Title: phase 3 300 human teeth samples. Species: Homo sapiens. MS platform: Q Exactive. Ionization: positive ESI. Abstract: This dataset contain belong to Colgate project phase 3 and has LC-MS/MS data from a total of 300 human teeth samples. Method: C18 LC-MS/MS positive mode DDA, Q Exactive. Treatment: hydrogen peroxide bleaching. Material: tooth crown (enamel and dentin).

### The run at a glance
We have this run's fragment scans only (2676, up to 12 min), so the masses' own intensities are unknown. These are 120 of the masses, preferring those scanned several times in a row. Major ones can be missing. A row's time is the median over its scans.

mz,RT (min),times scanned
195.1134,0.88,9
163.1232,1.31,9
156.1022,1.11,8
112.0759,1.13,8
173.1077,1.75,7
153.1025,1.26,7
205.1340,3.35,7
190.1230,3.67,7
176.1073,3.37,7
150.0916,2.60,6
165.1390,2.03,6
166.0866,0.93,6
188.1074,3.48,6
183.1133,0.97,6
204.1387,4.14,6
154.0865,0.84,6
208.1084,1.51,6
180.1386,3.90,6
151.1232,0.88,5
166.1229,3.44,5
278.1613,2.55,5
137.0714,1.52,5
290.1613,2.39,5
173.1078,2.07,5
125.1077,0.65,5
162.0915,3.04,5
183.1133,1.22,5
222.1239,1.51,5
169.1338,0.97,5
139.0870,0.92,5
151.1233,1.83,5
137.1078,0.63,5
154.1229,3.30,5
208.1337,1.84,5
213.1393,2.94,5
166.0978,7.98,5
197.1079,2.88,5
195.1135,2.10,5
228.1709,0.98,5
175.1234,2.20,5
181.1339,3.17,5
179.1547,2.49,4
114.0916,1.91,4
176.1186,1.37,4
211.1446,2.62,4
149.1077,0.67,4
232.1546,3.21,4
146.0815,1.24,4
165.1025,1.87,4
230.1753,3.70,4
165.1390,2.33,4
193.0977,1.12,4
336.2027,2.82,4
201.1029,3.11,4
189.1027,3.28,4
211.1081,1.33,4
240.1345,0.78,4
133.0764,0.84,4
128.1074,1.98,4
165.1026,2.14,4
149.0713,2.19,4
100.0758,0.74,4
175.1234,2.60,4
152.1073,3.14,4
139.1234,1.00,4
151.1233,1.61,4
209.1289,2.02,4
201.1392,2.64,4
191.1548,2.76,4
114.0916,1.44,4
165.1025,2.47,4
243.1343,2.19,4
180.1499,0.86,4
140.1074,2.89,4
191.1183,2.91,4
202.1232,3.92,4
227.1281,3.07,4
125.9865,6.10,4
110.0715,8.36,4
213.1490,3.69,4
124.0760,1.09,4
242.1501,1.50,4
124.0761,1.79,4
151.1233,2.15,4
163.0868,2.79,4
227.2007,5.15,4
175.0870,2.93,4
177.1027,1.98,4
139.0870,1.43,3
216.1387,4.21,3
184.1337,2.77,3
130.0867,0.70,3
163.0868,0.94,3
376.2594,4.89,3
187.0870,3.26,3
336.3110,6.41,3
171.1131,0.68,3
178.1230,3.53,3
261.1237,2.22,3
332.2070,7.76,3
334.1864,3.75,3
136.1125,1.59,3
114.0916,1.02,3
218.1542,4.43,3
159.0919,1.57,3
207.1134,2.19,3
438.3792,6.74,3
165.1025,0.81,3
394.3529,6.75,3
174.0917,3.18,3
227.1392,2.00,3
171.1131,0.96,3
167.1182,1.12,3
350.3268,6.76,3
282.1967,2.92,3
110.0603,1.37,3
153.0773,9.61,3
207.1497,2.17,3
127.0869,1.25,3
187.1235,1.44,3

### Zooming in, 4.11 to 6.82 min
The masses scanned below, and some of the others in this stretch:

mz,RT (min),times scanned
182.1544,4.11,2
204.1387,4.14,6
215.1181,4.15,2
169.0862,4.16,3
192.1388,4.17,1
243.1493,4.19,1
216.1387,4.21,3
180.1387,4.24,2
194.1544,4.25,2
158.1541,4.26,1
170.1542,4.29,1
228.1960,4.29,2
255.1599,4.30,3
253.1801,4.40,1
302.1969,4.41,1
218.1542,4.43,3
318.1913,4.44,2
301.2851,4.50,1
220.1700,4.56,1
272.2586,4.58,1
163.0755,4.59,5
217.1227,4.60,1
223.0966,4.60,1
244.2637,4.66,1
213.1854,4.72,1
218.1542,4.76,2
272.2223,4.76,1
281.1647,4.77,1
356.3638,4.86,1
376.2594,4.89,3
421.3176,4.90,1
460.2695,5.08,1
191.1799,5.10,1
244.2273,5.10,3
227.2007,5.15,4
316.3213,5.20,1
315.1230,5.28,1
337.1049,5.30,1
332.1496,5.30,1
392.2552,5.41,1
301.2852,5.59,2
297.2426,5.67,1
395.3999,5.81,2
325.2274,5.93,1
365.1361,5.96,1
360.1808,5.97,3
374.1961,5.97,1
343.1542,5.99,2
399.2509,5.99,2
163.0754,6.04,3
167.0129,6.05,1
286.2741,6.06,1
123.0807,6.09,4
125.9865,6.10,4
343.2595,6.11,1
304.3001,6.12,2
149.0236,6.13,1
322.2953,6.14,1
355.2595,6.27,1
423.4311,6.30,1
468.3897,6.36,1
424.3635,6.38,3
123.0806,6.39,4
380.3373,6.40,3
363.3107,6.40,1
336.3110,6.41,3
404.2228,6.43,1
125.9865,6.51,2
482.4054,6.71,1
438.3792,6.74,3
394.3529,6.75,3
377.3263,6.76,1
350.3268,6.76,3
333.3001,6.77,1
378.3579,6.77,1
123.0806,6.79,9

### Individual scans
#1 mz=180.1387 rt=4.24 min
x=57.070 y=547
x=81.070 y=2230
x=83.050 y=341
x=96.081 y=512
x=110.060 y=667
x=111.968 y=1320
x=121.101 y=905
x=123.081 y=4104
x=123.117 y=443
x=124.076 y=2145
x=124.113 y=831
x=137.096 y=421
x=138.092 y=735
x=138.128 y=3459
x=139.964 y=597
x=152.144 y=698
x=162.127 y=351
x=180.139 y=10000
The ion is C11H18NO+.
Annotated peaks:
- 180.139 = C11H18NO+ precursor
- 162.127 = C11H16N+ (loss of H2O)
- 152.144 = C10H18N+ (loss of CO)
- 138.128 = C9H16N+ (loss of C2H2O)
- 138.092 = C8H12NO+ (loss of C3H6)
- 137.096 = C9H13O+ (loss of C2H5N)
- 124.113 = C8H14N+ (loss of C3H4O)
- 124.076 = C7H10NO+ (loss of C4H8)
- 123.117 = C9H15+ (loss of C2H3NO)
- 123.081 = C8H11O+ (loss of C3H7N)
- 121.101 = C9H13+ (loss of C2H5NO)
- 110.060 = C6H8NO+ (loss of C5H10)
- 96.081 = C6H10N+ (loss of C5H8O)
- 83.050 = C5H7O+ (loss of C6H11N)
- 81.070 = C6H9+ (loss of C5H9NO)
- 57.070 = C4H9+ (loss of C7H9NO)

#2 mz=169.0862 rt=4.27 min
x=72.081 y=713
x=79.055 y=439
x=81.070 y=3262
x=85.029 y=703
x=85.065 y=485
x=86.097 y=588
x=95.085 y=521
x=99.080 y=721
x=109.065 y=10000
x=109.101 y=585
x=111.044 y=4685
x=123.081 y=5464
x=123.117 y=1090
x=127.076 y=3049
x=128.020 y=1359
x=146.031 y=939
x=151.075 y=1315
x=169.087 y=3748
The ion is C9H13O3+.
Annotated peaks:
- 169.087 = C9H13O3+ precursor
- 151.075 = C9H11O2+ (loss of H2O)
- 127.076 = C7H11O2+ (loss of C2H2O)
- 123.081 = C8H11O+ (loss of CH2O2)
- 111.044 = C6H7O2+ (loss of C3H6O)
- 109.065 = C7H9O+ (loss of C2H4O2)
- 99.080 = C6H11O+ (loss of C3H2O2)
- 95.085 = C7H11+ (loss of C2H2O3)
- 85.065 = C5H9O+ (loss of C4H4O2)
- 85.029 = C4H5O2+ (loss of C5H8O)
- 81.070 = C6H9+ (loss of C3H4O3)
- 79.055 = C6H7+ (loss of C3H6O3)

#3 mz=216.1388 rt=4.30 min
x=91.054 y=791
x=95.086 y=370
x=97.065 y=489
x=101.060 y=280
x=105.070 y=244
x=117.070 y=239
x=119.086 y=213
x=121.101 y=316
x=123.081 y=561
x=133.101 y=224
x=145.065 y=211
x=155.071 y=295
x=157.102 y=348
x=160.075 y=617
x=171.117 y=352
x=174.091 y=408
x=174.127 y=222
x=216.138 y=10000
The ion is C14H18NO+.
Annotated peaks:
- 216.138 = C14H18NO+ precursor
- 174.091 = C11H12NO+ (loss of C3H6)
- 171.117 = C13H15+ (loss of CH3NO)
- 160.075 = C10H10NO+ (loss of C4H8)
- 157.102 = C12H13+ (loss of C2H5NO)
- 145.065 = C10H9O+ (loss of C4H9N)
- 133.101 = C10H13+ (loss of C4H5NO)
- 123.081 = C8H11O+ (loss of C6H7N)
- 121.101 = C9H13+ (loss of C5H5NO)
- 119.086 = C9H11+ (loss of C5H7NO)
- 117.070 = C9H9+ (loss of C5H9NO)
- 105.070 = C8H9+ (loss of C6H9NO)
- 97.065 = C6H9O+ (loss of C8H9N)
- 95.086 = C7H11+ (loss of C7H7NO)
- 91.054 = C7H7+ (loss of C7H11NO)

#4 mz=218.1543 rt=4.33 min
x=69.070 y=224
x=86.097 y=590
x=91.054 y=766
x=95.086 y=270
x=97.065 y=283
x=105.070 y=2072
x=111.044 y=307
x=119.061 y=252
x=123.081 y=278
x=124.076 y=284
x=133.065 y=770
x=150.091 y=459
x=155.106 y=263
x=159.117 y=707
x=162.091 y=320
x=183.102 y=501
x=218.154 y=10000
The ion is C14H20NO+.
Annotated peaks:
- 218.154 = C14H20NO+ precursor
- 162.091 = C10H12NO+ (loss of C4H8)
- 159.117 = C12H15+ (loss of C2H5NO)
- 150.091 = C9H12NO+ (loss of C5H8)
- 133.065 = C9H9O+ (loss of C5H11N)
- 124.076 = C7H10NO+ (loss of C7H10)
- 123.081 = C8H11O+ (loss of C6H9N)
- 105.070 = C8H9+ (loss of C6H11NO)
- 97.065 = C6H9O+ (loss of C8H11N)
- 95.086 = C7H11+ (loss of C7H9NO)
- 91.054 = C7H7+ (loss of C7H13NO)
- 86.097 = C5H12N+ (loss of C9H8O)
- 69.070 = C5H9+ (loss of C9H11NO)

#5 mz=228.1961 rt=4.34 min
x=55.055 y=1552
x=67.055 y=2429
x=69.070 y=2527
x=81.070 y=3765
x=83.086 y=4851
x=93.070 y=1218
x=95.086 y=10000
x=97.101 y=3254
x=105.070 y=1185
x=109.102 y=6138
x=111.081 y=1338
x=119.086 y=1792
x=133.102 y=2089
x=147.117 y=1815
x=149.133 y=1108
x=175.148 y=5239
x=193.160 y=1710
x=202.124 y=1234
The ion is C13H26NO2+.
Annotated peaks:
- 175.148 = C13H19+ (loss of 2 H2O + NH3)
- 149.133 = C11H17+
- 147.117 = C11H15+
- 133.102 = C10H13+
- 119.086 = C9H11+
- 111.081 = C7H11O+ (loss of C6H15NO)
- 109.102 = C8H13+ (loss of C5H13NO2)
- 105.070 = C8H9+
- 97.101 = C7H13+ (loss of C6H13NO2)
- 95.086 = C7H11+ (loss of C6H15NO2)
- 93.070 = C7H9+
- 83.086 = C6H11+ (loss of C7H15NO2)
- 81.070 = C6H9+ (loss of C7H17NO2)
- 69.070 = C5H9+ (loss of C8H17NO2)
- 67.055 = C5H7+ (loss of C8H19NO2)
- 55.055 = C4H7+ (loss of C9H19NO2)

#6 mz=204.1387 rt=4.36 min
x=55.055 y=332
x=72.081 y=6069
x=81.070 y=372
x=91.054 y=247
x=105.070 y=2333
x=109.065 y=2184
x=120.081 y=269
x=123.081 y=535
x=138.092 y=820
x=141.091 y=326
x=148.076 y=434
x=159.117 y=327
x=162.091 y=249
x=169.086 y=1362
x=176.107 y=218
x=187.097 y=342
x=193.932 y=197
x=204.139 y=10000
The ion is C13H18NO+.
Annotated peaks:
- 204.139 = C13H18NO+ precursor
- 162.091 = C10H12NO+ (loss of C3H6)
- 159.117 = C12H15+ (loss of CH3NO)
- 148.076 = C9H10NO+ (loss of C4H8)
- 138.092 = C8H12NO+ (loss of C5H6)
- 123.081 = C8H11O+ (loss of C5H7N)
- 120.081 = C8H10N+ (loss of C5H8O)
- 109.065 = C7H9O+ (loss of C6H9N)
- 105.070 = C8H9+ (loss of C5H9NO)
- 91.054 = C7H7+ (loss of C6H11NO)
- 81.070 = C6H9+ (loss of C7H9NO)
- 72.081 = C4H10N+ (loss of C9H8O)
- 55.055 = C4H7+ (loss of C9H11NO)

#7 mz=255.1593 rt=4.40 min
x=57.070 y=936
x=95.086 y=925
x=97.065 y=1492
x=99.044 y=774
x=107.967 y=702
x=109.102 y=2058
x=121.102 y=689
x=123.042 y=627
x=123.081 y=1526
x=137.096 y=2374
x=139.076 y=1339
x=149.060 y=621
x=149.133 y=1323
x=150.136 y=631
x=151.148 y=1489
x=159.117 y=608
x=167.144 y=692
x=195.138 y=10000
Ion C14H23O4+, likely [M+H]+ of C14H22O4; structure open.
Annotated peaks:
- 195.138 = C12H19O2+ (loss of C2H4O2)
- 167.144 = C11H19O+ (loss of C3H4O3)
- 159.117 = C12H15+
- 151.148 = C11H19+ (loss of C3H4O4)
- 149.133 = C11H17+ (loss of C3H6O4)
- 139.076 = C8H11O2+ (loss of C6H12O2)
- 137.096 = C9H13O+ (loss of C5H10O3)
- 123.081 = C8H11O+ (loss of C6H12O3)
- 121.102 = C9H13+ (loss of C5H10O4)
- 109.102 = C8H13+ (loss of C6H10O4)
- 99.044 = C5H7O2+ (loss of C9H16O2)
- 97.065 = C6H9O+ (loss of C8H14O3)
- 95.086 = C7H11+ (loss of C7H12O4)
- 57.070 = C4H9+ (loss of C10H14O4)

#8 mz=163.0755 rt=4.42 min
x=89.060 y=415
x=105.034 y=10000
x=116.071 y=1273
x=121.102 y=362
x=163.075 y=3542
Ion C10H11O2+, likely [M+H]+ of C10H10O2; structure open.
Structure candidates for C10H10O2 [M+H]+, most likely first:
- Allyl benzoate, C=CCOC(=O)c1ccccc1: 25%
- Benzoylacetone, CC(=O)CC(=O)c1ccccc1: 8%
- 1-(7-methoxycyclohepta-1,3,4,6-tetraen-1-yl)ethanone, COC1=CC=C=CC=C1C(C)=O: 6%
- other: 61%
Annotated peaks:
- 163.075 = C10H11O2+ precursor
- 105.034 = C7H5O+ (loss of C3H6O)

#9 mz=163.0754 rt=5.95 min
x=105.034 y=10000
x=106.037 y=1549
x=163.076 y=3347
The ion is C10H11O2+. Possibly formed in the source.
Annotated peaks:
- 163.076 = C10H11O2+ precursor
- 105.034 = C7H5O+ (loss of C3H6O)

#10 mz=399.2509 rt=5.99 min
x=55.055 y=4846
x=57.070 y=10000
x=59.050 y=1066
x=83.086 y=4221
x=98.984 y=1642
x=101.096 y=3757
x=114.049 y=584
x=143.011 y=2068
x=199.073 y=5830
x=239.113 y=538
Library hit: Tri(butoxyethyl)phosphate; C18H39O7P; [M+H]+; CCCCOCCOP(=O)(OCCOCCCC)OCCOCCCC.
Annotated peaks:
- 199.073 = C6H16O5P+
- 143.011 = C2H8O5P+
- 101.096 = C6H13O+
- 98.984 = H4O4P+
- 83.086 = C6H11+
- 59.050 = C3H7O+
- 57.070 = C4H9+
- 55.055 = C4H7+

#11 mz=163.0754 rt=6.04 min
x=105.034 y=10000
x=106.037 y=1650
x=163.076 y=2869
The ion is C10H11O2+. Possibly formed in the source.
Annotated peaks:
- 163.076 = C10H11O2+ precursor
- 105.034 = C7H5O+ (loss of C3H6O)

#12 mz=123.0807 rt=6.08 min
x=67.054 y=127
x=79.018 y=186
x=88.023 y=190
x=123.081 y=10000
Ion C8H11O+, likely [M+H]+ of C8H10O; structure open.
Structure candidates for C8H10O [M+H]+, most likely first:
- 2-Phenylethanol, OCCc1ccccc1: 13%
- 2-Methylbenzyl alcohol, Cc1ccccc1CO: 10%
- 4-Methylbenzyl alcohol, Cc1ccc(CO)cc1: 8%
- other: 69%
Annotated peaks:
- 123.081 = C8H11O+ precursor
- 79.018 = C5H3O+ (loss of C3H8)
- 67.054 = C5H7+ (loss of C3H4O)

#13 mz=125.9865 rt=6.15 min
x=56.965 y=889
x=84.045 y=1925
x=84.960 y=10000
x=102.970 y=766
Likely calcium adduct ion: CaC3H4NO2+.

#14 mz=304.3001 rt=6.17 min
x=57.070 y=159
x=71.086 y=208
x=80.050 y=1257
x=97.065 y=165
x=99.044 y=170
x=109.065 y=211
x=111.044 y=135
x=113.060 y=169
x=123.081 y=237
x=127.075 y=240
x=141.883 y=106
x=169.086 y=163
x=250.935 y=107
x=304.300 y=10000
The ion is C21H38N+.
Annotated peaks:
- 304.300 = C21H38N+ precursor
- 80.050 = C5H6N+
- 71.086 = C5H11+
- 57.070 = C4H9+

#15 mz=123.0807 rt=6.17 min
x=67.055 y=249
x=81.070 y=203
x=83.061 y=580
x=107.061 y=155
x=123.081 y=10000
Ion C8H11O+, likely [M+H]+ of C8H10O; structure open.

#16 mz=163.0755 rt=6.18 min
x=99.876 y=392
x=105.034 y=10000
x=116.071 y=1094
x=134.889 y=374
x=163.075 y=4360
Ion C10H11O2+, likely [M+H]+ of C10H10O2; structure open.
Structure candidates for C10H10O2 [M+H]+, most likely first:
- Allyl benzoate, C=CCOC(=O)c1ccccc1: 25%
- Benzoylacetone, CC(=O)CC(=O)c1ccccc1: 8%
- 1-(7-methoxycyclohepta-1,3,4,6-tetraen-1-yl)ethanone, COC1=CC=C=CC=C1C(C)=O: 5%
- other: 62%
Annotated peaks:
- 163.075 = C10H11O2+ precursor
- 105.034 = C7H5O+ (loss of C3H6O)

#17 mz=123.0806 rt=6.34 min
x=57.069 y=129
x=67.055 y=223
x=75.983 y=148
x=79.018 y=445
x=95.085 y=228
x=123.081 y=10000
The ion is C8H11O+. Possibly formed in the source.
Annotated peaks:
- 123.081 = C8H11O+ precursor
- 95.085 = C7H11+ (loss of CO)
- 79.018 = C5H3O+ (loss of C3H8)
- 67.055 = C5H7+ (loss of C3H4O)
- 57.069 = C4H9+ (loss of C4H2O)

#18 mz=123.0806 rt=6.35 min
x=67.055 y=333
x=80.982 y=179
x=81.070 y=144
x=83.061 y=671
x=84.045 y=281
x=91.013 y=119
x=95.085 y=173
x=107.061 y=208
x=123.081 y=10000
The ion is C8H11O+. A better scan would help confirm this.

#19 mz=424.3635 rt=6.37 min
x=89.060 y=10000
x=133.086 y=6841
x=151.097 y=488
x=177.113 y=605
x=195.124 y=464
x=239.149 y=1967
[M+NH4]+ of C22H46O6; probably Laureth-5, CCCCCCCCCCCCOCCOCCOCCOCCOCCO or a near isomer.
Structure candidates for C22H46O6 [M+NH4]+, most likely first:
- Laureth-5, CCCCCCCCCCCCOCCOCCOCCOCCOCCO: 49%
- CCCCCCCCCCC(C)OCCOCCOCCOCCOCCO: 17%
- CCCCCCCCCC(CC)OCCOCCOCCOCCOCCO: 9%
- CCCCCCCC(CCCC)OCCOCCOCCOCCOCCO: 4%
- other: 21%
Annotated peaks:
- 239.149 = C10H23O6+ (loss of C12H27N)
- 195.124 = C8H19O5+
- 151.097 = C6H15O4+

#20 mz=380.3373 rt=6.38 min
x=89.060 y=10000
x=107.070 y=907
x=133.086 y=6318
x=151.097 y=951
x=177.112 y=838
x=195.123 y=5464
[M+NH4]+ of C20H42O5; a weak lead is 3,6,9,12-Tetraoxatetracosan-1-ol, CCCCCCCCCCCCOCCOCCOCCOCCO or something close to it. Likely class: Organooxygen compounds.
Annotated peaks:
- 195.123 = C8H19O5+ (loss of C12H27N)
- 151.097 = C6H15O4+
- 107.070 = C4H11O3+

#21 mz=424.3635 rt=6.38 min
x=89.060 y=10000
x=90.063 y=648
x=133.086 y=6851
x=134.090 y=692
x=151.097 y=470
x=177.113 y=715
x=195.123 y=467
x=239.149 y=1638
[M+NH4]+ of C22H46O6; probably Laureth-5, CCCCCCCCCCCCOCCOCCOCCOCCOCCO or a near isomer.
Structure candidates for C22H46O6 [M+NH4]+, most likely first:
- Laureth-5, CCCCCCCCCCCCOCCOCCOCCOCCOCCO: 49%
- CCCCCCCCCCC(C)OCCOCCOCCOCCOCCO: 17%
- CCCCCCCCCC(CC)OCCOCCOCCOCCOCCO: 9%
- CCCCCCCC(CCCC)OCCOCCOCCOCCOCCO: 4%
- other: 21%
Annotated peaks:
- 239.149 = C10H23O6+ (loss of C12H27N)
- 195.123 = C8H19O5+
- 151.097 = C6H15O4+

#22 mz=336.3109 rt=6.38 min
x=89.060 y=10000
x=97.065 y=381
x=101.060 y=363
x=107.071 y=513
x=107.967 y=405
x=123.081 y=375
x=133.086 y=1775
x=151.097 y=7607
[M+NH4]+ of C18H38O4; probably Triethylene Glycol Monododecyl Ether, CCCCCCCCCCCCOCCOCCOCCO or a near isomer. Likely class: Organooxygen compounds.
Annotated peaks:
- 151.097 = C6H15O4+ (loss of C12H27N)
- 107.071 = C4H11O3+

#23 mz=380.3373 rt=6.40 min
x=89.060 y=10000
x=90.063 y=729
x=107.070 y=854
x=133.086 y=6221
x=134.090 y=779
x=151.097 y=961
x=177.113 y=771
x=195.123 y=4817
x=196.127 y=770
[M+NH4]+ of C20H42O5; a weak lead is 3,6,9,12-Tetraoxatetracosan-1-ol, CCCCCCCCCCCCOCCOCCOCCOCCO or something close to it.
Annotated peaks:
- 195.123 = C8H19O5+ (loss of C12H27N)
- 151.097 = C6H15O4+
- 107.070 = C4H11O3+

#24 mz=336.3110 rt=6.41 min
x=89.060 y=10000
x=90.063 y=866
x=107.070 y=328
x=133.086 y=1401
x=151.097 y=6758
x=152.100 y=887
[M+NH4]+ of C18H38O4; probably Triethylene Glycol Monododecyl Ether, CCCCCCCCCCCCOCCOCCOCCO or a near isomer.
Annotated peaks:
- 151.097 = C6H15O4+ (loss of C12H27N)

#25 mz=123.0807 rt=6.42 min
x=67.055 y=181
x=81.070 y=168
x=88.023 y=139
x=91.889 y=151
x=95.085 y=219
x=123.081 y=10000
The ion is C8H11O+. Possibly formed in the source.
Annotated peaks:
- 123.081 = C8H11O+ precursor
- 95.085 = C7H11+ (loss of CO)
- 81.070 = C6H9+ (loss of C2H2O)
- 67.055 = C5H7+ (loss of C3H4O)

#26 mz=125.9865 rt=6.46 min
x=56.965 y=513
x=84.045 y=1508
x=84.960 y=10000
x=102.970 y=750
Likely calcium adduct ion: CaC3H4NO2+.

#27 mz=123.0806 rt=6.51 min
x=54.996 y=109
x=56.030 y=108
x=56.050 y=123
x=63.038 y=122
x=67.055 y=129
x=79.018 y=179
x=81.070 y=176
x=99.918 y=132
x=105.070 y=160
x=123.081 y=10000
The ion is C8H11O+.
Structure candidates for C8H10O [M+H]+, most likely first:
- Bicyclo[3.3.0]oct-1(2)-en-3-one, O=C1C=C2CCCC2C1: 8%
- bicyclo[3.2.1]oct-6-en-3-one, O=C1CC2C=CC(C1)C2: 6%
- 5-methylcyclohexa-1,3-diene-1-carbaldehyde, CC1C=CC=C(C=O)C1: 4%
- other: 82%
Annotated peaks:
- 123.081 = C8H11O+ precursor
- 105.070 = C8H9+ (loss of H2O)
- 81.070 = C6H9+ (loss of C2H2O)
- 79.018 = C5H3O+ (loss of C3H8)
- 67.055 = C5H7+ (loss of C3H4O)

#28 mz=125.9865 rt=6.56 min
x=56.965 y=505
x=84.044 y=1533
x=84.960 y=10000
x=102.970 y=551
Likely calcium adduct ion: CaC3H4NO2+.

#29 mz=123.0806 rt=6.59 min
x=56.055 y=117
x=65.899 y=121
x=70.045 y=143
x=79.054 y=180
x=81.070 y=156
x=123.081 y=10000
Ion C8H11O+, likely [M+H]+ of C8H10O; structure open.

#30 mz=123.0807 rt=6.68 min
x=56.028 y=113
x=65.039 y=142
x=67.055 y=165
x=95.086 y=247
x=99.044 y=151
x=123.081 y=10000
Ion C8H11O+, likely [M+H]+ of C8H10O; structure open.
Structure candidates for C8H10O [M+H]+, most likely first:
- bicyclo[2.2.1]hept-1-ene-2-carbaldehyde, O=CC1=C2CCC(C1)C2: 5%
- 2-cyclopenta-2,4-dien-1-ylpropanal, CC(C=O)C1C=CC=C1: 4%
- octa-4,6,7-trien-2-one, C=C=CC=CCC(C)=O: 4%
- other: 87%
Annotated peaks:
- 123.081 = C8H11O+ precursor
- 95.086 = C7H11+ (loss of CO)
- 67.055 = C5H7+ (loss of C3H4O)
- 65.039 = C5H5+ (loss of C3H6O)

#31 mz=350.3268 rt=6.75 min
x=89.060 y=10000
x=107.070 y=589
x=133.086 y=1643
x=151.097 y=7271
[M+NH4]+ of C19H40O4; a weak lead is 2-[2-(2-tridecoxyethoxy)ethoxy]ethanol, CCCCCCCCCCCCCOCCOCCOCCO or something close to it.
Annotated peaks:
- 151.097 = C6H15O4+ (loss of C13H29N)
- 107.070 = C4H11O3+

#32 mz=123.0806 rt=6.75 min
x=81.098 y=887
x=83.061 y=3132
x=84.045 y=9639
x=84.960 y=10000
Best ion formula, uncertain: C8H11O+. A better scan would help confirm this. Some main peaks are unassigned, so the spectrum may be mixed.

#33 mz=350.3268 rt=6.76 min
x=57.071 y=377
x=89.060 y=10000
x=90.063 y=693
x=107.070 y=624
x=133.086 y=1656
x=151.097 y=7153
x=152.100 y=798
[M+NH4]+ of C19H40O4; a weak lead is 2-[2-(2-tridecoxyethoxy)ethoxy]ethanol, CCCCCCCCCCCCCOCCOCCOCCO or something close to it.
Annotated peaks:
- 151.097 = C6H15O4+ (loss of C13H29N)
- 107.070 = C4H11O3+

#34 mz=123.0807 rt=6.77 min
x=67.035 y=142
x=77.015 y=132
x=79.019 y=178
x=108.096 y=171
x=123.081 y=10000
Best ion formula, uncertain: C8H11O+. Possibly formed in the source.

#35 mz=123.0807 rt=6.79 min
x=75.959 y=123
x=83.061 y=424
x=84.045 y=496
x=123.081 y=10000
The ion is C8H11O+. A better scan would help confirm this.

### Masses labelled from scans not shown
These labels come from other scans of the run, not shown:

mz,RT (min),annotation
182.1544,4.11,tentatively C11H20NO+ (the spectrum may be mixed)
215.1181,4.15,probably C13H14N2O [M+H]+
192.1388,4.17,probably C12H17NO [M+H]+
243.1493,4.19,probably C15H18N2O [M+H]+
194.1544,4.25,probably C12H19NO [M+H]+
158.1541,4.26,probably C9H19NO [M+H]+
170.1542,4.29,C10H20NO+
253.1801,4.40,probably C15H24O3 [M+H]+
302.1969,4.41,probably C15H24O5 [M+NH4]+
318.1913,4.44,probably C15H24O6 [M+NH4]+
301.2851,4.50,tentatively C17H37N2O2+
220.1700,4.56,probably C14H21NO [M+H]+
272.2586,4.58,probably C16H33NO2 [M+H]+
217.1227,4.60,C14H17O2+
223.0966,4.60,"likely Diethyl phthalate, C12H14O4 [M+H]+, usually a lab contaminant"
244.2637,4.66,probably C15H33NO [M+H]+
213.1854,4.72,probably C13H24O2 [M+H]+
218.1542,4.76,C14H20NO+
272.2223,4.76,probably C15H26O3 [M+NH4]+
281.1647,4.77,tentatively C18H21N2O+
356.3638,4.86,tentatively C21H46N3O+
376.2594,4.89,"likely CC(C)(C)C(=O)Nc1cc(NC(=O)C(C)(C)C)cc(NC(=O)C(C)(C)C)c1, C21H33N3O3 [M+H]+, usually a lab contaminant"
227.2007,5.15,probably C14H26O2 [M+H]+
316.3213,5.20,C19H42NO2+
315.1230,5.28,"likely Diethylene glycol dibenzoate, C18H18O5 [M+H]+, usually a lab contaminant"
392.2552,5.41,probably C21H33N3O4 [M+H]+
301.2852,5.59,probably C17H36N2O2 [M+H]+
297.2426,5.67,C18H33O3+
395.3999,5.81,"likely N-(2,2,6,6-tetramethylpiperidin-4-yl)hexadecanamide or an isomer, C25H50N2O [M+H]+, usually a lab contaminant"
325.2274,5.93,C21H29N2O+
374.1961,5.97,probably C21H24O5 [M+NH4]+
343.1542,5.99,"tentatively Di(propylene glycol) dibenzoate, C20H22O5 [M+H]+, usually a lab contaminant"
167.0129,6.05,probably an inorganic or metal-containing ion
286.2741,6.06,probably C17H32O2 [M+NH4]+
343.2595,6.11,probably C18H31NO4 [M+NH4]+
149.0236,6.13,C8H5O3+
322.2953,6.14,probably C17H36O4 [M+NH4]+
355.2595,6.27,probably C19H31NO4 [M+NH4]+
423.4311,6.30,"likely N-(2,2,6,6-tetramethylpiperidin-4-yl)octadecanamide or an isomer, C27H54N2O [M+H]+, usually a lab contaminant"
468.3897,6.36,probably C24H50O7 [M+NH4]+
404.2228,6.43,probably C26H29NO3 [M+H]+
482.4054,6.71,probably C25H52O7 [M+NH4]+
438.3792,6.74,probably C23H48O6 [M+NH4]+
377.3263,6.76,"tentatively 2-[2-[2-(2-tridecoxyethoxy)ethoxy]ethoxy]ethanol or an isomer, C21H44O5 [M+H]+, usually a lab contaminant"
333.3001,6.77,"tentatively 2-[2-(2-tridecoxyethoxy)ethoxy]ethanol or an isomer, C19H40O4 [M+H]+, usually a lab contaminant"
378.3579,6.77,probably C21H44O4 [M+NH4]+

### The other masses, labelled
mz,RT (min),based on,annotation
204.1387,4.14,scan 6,C13H18NO+
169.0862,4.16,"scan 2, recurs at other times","C9H13O3+ (perhaps background, or a peak's tail)"
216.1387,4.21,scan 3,C14H18NO+
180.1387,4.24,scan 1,C11H18NO+
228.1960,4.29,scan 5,C13H26NO2+
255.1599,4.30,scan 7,probably C14H22O4 [M+H]+
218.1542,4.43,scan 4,C14H20NO+
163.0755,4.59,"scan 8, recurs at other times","probably C10H10O2 [M+H]+ (perhaps background, or a peak's tail)"
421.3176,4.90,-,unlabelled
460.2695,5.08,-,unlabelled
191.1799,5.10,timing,probably [M+H-2H2O]+ of the molecule that gives 227.2007 (C14H26O2)
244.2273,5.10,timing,probably [M+NH4]+ of the molecule that gives 227.2007 (C14H26O2)
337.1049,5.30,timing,"probably [M+Na]+ of the molecule that gives 315.1230 (likely Diethylene glycol dibenzoate), usually a lab contaminant"
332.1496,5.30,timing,"probably [M+NH4]+ of the molecule that gives 315.1230 (likely Diethylene glycol dibenzoate), usually a lab contaminant"
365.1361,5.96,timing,"probably [M+Na]+ of the molecule that gives 343.1542 (tentatively Di(propylene glycol) dibenzoate), usually a lab contaminant"
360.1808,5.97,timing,"probably [M+NH4]+ of the molecule that gives 343.1542 (tentatively Di(propylene glycol) dibenzoate), usually a lab contaminant"
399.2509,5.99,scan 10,"putatively Tri(butoxyethyl)phosphate, C18H39O7P [M+H]+, usually a lab contaminant"
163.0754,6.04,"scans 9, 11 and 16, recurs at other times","probably C10H10O2 [M+H]+ (perhaps background, or a peak's tail)"
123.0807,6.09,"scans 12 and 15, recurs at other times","probably C8H10O [M+H]+ (perhaps background, or a peak's tail)"
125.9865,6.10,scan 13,probably a calcium adduct ion
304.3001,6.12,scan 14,C21H38N+
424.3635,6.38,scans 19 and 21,"likely Laureth-5 or an isomer, C22H46O6 [M+NH4]+, usually a lab contaminant"
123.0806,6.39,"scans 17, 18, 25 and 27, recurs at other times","C8H11O+ (perhaps background, or a peak's tail)"
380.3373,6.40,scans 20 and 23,"tentatively 3,6,9,12-Tetraoxatetracosan-1-ol or an isomer, C20H42O5 [M+NH4]+, usually a lab contaminant"
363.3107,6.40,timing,"probably [M+H]+ of the molecule that gives 380.3373 (tentatively 3,6,9,12-Tetraoxatetracosan-1-ol or an isomer), usually a lab contaminant"
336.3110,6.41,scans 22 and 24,"likely Triethylene Glycol Monododecyl Ether or an isomer, C18H38O4 [M+NH4]+, usually a lab contaminant"
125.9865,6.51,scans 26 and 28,probably a calcium adduct ion
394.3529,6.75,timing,"probably [M+NH4]+ of the molecule that gives 377.3263 (C21H44O5), usually a lab contaminant"
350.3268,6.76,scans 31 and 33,"tentatively 2-[2-(2-tridecoxyethoxy)ethoxy]ethanol or an isomer, C19H40O4 [M+NH4]+, usually a lab contaminant"
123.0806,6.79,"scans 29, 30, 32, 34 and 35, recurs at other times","probably C8H10O [M+H]+ (perhaps background, or a peak's tail)"

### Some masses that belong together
- At 5.15 min, 3 masses probably come from one molecule, C14H26O2: 227.2007 [M+H]+, 244.2273 [M+NH4]+ and 191.1799 [M+H-2H2O]+.
- At 5.28 min, 3 masses probably come from one molecule, likely Diethylene glycol dibenzoate (C18H18O5), usually a lab contaminant: 315.1230 [M+H]+, 337.1049 [M+Na]+ and 332.1496 [M+NH4]+.
- At 5.99 min, 3 masses probably come from one molecule, tentatively Di(propylene glycol) dibenzoate (C20H22O5), usually a lab contaminant: 343.1542 [M+H]+, 365.1361 [M+Na]+ and 360.1808 [M+NH4]+.
- At 6.40 min, 2 masses probably come from one molecule, tentatively 3,6,9,12-Tetraoxatetracosan-1-ol or an isomer (C20H42O5), usually a lab contaminant: 380.3373 [M+NH4]+ and 363.3107 [M+H]+.
- At 6.76 min, 2 masses probably come from one molecule, tentatively 2-[2-[2-(2-tridecoxyethoxy)ethoxy]ethoxy]ethanol or an isomer (C21H44O5), usually a lab contaminant: 377.3263 [M+H]+ and 394.3529 [M+NH4]+.